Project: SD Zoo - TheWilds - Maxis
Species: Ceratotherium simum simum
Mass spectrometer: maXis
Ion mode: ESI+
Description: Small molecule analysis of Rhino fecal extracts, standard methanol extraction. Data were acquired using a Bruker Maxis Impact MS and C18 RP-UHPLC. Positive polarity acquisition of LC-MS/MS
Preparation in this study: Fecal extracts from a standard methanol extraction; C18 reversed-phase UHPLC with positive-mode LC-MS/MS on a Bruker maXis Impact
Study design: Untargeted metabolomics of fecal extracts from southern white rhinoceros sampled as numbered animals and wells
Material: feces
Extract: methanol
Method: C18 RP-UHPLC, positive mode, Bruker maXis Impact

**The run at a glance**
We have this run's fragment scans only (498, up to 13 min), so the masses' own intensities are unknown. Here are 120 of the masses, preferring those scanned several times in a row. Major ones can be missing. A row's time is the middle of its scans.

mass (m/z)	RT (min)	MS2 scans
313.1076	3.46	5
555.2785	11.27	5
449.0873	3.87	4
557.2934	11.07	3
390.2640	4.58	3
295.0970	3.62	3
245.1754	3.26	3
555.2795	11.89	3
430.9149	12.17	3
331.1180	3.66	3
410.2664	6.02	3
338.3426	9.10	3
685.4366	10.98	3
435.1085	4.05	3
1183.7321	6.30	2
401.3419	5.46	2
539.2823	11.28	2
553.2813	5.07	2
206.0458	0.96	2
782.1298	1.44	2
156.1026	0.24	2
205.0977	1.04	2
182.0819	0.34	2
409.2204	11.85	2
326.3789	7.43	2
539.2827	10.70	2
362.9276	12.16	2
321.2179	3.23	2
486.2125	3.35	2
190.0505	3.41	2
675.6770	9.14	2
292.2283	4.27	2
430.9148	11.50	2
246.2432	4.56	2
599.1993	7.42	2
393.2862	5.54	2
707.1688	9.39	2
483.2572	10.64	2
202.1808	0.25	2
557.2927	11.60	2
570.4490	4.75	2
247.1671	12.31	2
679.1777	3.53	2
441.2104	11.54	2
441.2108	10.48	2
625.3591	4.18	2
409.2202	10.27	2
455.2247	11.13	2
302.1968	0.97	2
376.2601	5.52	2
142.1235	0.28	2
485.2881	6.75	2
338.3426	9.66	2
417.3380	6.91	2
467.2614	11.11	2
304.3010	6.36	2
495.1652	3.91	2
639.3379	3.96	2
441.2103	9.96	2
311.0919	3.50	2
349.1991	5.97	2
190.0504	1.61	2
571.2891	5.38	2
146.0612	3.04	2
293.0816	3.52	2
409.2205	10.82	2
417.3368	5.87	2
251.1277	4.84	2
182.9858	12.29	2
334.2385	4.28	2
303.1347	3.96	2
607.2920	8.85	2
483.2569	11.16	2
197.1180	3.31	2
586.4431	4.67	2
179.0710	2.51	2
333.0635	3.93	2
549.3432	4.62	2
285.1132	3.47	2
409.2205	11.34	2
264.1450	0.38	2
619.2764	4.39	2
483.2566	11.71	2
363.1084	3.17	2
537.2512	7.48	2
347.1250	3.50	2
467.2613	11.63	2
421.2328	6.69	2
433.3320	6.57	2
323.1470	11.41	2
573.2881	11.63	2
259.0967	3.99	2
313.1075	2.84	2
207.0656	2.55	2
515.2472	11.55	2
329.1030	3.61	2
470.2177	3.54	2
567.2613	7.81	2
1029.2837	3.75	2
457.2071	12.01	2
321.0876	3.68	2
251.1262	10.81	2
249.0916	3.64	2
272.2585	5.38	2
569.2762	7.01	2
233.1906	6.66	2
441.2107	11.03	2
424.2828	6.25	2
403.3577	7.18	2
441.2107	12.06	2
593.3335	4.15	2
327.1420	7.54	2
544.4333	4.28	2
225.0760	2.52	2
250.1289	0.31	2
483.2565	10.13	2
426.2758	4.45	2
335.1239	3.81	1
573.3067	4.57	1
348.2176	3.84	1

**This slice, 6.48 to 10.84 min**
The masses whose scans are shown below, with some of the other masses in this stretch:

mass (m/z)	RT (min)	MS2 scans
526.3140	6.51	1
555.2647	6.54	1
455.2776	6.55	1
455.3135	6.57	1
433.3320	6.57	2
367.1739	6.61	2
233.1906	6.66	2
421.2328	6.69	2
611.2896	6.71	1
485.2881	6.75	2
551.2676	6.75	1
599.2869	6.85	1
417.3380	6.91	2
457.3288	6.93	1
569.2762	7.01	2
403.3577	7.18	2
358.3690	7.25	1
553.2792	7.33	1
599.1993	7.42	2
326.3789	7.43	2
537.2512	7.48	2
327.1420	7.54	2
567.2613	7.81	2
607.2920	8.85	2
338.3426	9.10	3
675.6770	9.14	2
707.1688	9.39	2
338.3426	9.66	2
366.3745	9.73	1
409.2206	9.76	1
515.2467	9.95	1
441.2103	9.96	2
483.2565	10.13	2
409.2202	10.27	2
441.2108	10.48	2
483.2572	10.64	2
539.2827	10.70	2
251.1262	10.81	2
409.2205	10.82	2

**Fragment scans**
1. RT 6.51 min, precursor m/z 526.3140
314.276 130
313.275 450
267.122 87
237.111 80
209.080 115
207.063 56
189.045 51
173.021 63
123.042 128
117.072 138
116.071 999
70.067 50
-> A weak lead: LPS 18:0, C24H48NO9P, [M+H]+. Estimated probability 0.64.
Peak assignments: m/z 70.067 C4H8N+; m/z 116.071 C5H10NO2+; m/z 173.021 C3H10O6P+; m/z 313.275 C19H37O3+

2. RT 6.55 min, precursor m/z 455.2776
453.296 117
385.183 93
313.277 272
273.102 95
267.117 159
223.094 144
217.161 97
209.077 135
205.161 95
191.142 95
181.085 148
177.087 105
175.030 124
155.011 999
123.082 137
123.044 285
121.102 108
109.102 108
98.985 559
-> Tentative composition C26H40NaO5+. A better scan would help confirm this. Estimated probability 0.71.
Peak assignments: m/z 109.102 C8H13+; m/z 121.102 C9H13+; m/z 181.085 C8H14NaO3+; m/z 191.142 C11H20NaO+; m/z 205.161 C14H21O+; m/z 217.161 C15H21O+; m/z 313.277 C19H37O3+

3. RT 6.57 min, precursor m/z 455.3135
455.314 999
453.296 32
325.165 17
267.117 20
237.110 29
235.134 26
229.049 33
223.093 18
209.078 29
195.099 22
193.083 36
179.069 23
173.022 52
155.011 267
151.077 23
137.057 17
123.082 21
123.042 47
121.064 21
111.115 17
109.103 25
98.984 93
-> Tentative composition C27H44NaO4+. A better scan would help confirm this. Estimated probability 0.68.
Possible structures for C27H44O4 [M+Na]+ (probability): Calcitetrol, C=C1C(=CC=C2CCCC3(C)C2CCC3C(C)CCC(O)C(C)(C)O)CC(O)CC1O (14%); other (86%)
Peak assignments: m/z 109.103 C8H13+; m/z 121.064 C6H10NaO+; m/z 123.082 C8H11O+; m/z 137.057 C6H10NaO2+; m/z 151.077 C9H11O2+; m/z 173.022 C8H6NaO3+; m/z 179.069 C8H12NaO3+; m/z 195.099 C9H16NaO3+; m/z 229.049 C11H10NaO4+; m/z 235.134 C14H19O3+; m/z 237.110 C11H18NaO4+; m/z 455.314 precursor

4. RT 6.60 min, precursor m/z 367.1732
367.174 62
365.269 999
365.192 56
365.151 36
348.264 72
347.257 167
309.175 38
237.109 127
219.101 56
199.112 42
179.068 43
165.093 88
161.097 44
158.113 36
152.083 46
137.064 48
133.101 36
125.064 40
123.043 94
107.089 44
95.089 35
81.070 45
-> Tentative composition C17H28NaO7+. The call may need more than this one scan. Some main peaks are unassigned, so the spectrum may be mixed.

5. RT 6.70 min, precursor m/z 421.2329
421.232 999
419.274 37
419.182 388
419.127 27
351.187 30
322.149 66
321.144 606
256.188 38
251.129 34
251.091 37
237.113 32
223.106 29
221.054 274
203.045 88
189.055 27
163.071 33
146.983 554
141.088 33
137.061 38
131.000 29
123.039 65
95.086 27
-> [M+Na]+ of C18H39O7P; best candidate, uncertain: Tri(butoxyethyl)phosphate, CCCCOCCOP(=O)(OCCOCCCC)OCCOCCCC. Estimated probability 0.62. Likely class: Organic phosphoric acids and derivatives. A better scan would help confirm this.
Possible structures for C18H39O7P [M+Na]+ (probability): Tri(butoxyethyl)phosphate, CCCCOCCOP(=O)(OCCOCCCC)OCCOCCCC (71%); other (29%)
Peak assignments: m/z 95.086 C7H11+; m/z 137.061 C8H9O2+; m/z 146.983 C2H5NaO4P+; m/z 203.045 C6H13NaO4P+; m/z 321.144 C12H27NaO6P+; m/z 421.232 precursor

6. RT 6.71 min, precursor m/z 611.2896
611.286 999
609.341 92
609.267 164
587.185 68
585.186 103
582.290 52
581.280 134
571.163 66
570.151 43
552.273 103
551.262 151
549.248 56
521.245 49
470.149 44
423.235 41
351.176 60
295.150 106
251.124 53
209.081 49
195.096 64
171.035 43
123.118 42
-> Tentative composition C35H39N4O6+. A better scan would help confirm this.

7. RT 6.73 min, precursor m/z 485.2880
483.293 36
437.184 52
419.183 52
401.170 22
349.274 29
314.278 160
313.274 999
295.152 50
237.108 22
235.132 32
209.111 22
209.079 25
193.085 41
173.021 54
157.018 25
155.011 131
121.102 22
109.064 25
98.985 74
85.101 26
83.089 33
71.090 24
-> Likely the lipid LPG 16:0 (C22H45O9P, [M+H]+). Estimated probability 0.89.
Peak assignments: m/z 98.985 H4O4P+; m/z 155.011 C3H8O5P+; m/z 173.021 C3H10O6P+; m/z 313.274 C19H37O3+

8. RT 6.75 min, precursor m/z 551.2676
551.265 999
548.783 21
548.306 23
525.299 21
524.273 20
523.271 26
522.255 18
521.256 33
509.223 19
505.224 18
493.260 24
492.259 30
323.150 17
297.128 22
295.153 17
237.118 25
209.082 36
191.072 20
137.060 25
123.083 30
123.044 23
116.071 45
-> Tentative composition C33H35N4O4+. A better scan would help confirm this. Estimated probability 0.68.
Peak assignments: m/z 116.071 C5H10NO2+; m/z 137.060 C8H9O2+; m/z 191.072 C11H11O3+; m/z 209.082 C11H13O4+; m/z 295.153 C14H21N3O4+•; m/z 493.260 C31H33N4O2+ (loss of C2H2O2); m/z 505.224 C31H29N4O3+ (loss of C2H6O); m/z 509.223 C30H29N4O4+ (loss of C3H6); m/z 521.256 C32H33N4O3+ (loss of CH2O); m/z 523.271 C32H35N4O3+ (loss of CO); m/z 551.265 precursor

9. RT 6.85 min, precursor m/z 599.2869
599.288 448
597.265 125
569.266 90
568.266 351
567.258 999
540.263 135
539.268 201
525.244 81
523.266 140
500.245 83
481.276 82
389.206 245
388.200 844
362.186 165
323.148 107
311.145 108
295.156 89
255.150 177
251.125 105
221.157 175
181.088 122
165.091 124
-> Likely formula C34H38N4O6 ([M+H]+, ion C34H39N4O6+). Estimated probability 0.88. Likely class: Tetrapyrroles and derivatives. A better scan would help confirm this.
Possible structures for C34H38N4O6 [M+H]+ (probability): CCc1c2[nH]c(c1C)C=c1[nH]c(c(C)c1=CO)C=C1NC(C3=c4[nH]c(c(C)c4C(=O)C3C(=O)OC)=C2)C(CCC(=O)O)C1C (10%); CCc1c2[nH]c(c1=CO)=Cc1[nH]c(c(C)c1C)C=C1NC(C3=c4[nH]c(c(C)c4C(=O)C3C(=O)OC)=C2)C(CCC(=O)O)C1C (6%); other (84%)
Peak assignments: m/z 165.091 C10H13O2+; m/z 181.088 C10H13O3+; m/z 251.125 C9H19N2O6+; m/z 255.150 C16H19N2O+; m/z 311.145 C23H19O+; m/z 323.148 C15H21N3O5+•; m/z 388.200 C21H28N2O5+•; m/z 500.245 C31H34NO5+ (loss of C3H5N3O); m/z 525.244 C32H33N2O5+ (loss of C2H6N2O); m/z 539.268 C32H35N4O4+ (loss of C2H4O2); m/z 540.263 C33H36N2O5+•; m/z 599.288 precursor

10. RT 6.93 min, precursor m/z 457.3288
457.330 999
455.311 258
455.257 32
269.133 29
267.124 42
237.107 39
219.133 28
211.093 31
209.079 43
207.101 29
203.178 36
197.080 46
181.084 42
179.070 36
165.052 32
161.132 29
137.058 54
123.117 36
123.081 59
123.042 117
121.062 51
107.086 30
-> Tentative composition C27H46NaO4+. A better scan would help confirm this. Estimated probability 0.70.
Peak assignments: m/z 107.086 C8H11+; m/z 121.062 C6H10NaO+; m/z 123.081 C8H11O+; m/z 123.117 C9H15+; m/z 137.058 C6H10NaO2+; m/z 165.052 C7H10NaO3+; m/z 179.070 C8H12NaO3+; m/z 181.084 C8H14NaO3+; m/z 197.080 C8H14NaO4+; m/z 207.101 C10H16NaO3+; m/z 209.079 C9H14NaO4+; m/z 457.330 precursor

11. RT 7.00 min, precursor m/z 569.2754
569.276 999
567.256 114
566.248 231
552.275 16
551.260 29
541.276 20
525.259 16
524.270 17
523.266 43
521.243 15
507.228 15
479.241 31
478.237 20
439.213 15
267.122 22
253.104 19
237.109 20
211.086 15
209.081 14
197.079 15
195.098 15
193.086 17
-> Tentative composition C33H37N4O5+. A better scan would help confirm this.

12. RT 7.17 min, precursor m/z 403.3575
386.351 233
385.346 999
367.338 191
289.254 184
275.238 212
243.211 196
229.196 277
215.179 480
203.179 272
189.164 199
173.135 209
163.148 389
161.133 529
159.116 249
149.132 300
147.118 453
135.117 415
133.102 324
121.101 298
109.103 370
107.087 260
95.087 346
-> The ion is C27H47O2+. Estimated probability 1.00. Likely class: Steroids and steroid derivatives.
Possible structures (probability): CC(CO)CCCC(C)C1CCC2C3CCC4CC(O)CCC4(C)C3CC(O)C12C as [M+H-H2O]+ (in silico) (6%); 26-hydroxycholesterol, CC(CO)CCCC(C)C1CCC2C3CC=C4CC(O)CCC4(C)C3CCC12C as [M+H]+ (4%); CC(CO)CCCC(C)C1CCC2C3CC(O)C4CC(O)CCC4(C)C3CCC12C as [M+H-H2O]+ (4%); other (86%)
Peak assignments: m/z 95.087 C7H11+; m/z 107.087 C8H11+; m/z 109.103 C8H13+; m/z 121.101 C9H13+; m/z 133.102 C10H13+; m/z 135.117 C10H15+; m/z 147.118 C11H15+; m/z 161.133 C12H17+; m/z 189.164 C14H21+; m/z 203.179 C15H23+; m/z 229.196 C17H25+; m/z 243.211 C18H27+; m/z 275.238 C19H31O+; m/z 289.254 C20H33O+; m/z 367.338 C27H43+ (loss of 2 H2O); m/z 385.346 C27H45O+ (loss of H2O)

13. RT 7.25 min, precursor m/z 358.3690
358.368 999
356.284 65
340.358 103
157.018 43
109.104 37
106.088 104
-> The ion is C22H48NO2+. A better scan would help confirm this.

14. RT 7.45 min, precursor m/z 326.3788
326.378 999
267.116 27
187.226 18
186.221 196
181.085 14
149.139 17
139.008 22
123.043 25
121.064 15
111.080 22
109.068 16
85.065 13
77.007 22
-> The ion is C22H48N+.

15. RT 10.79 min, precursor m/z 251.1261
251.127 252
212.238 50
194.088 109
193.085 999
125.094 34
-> The ion is C12H20NaO4+. Estimated probability 0.90.
Peak assignments: m/z 193.085 C9H14NaO3+ (loss of C3H6O); m/z 251.127 precursor

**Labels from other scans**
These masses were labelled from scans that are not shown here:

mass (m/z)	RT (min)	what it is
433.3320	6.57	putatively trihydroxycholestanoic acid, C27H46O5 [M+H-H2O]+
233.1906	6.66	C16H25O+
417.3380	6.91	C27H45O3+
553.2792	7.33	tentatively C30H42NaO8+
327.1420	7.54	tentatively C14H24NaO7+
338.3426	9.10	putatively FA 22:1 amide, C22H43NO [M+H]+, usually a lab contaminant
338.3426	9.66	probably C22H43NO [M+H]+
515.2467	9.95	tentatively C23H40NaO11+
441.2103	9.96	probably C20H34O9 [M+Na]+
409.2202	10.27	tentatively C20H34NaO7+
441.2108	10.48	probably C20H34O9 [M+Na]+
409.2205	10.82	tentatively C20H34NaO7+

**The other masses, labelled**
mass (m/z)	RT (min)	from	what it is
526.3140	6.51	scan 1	tentatively LPS 18:0, C24H48NO9P [M+H]+
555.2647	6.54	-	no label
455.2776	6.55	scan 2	tentatively C26H40NaO5+
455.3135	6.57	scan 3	tentatively C27H44NaO4+
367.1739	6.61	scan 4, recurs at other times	tentatively C17H28NaO7+ (the spectrum may be mixed) (perhaps background, or a peak's tail)
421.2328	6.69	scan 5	tentatively Tri(butoxyethyl)phosphate, C18H39O7P [M+Na]+, usually a lab contaminant
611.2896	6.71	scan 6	tentatively C35H39N4O6+
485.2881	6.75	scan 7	likely LPG 16:0, C22H45O9P [M+H]+
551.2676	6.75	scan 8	tentatively C33H35N4O4+
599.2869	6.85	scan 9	probably C34H38N4O6 [M+H]+
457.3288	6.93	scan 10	tentatively C27H46NaO4+
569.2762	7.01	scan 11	tentatively C33H37N4O5+
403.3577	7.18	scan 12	C27H47O2+
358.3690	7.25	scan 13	probably C22H48NO2+
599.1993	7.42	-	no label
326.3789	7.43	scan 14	probably C22H48N+
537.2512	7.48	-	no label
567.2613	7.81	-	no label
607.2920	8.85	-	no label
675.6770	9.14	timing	probably [2M+H]+ of the molecule that gives 338.3426 (putatively FA 22:1 amide), usually a lab contaminant
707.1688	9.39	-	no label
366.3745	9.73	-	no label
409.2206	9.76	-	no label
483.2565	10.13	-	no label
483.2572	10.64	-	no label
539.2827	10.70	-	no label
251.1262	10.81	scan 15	C12H20NaO4+

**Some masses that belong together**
- At 9.10 min, 2 masses probably come from one molecule, putatively FA 22:1 amide (C22H43NO), usually a lab contaminant: 338.3426 [M+H]+ and 675.6770 [2M+H]+.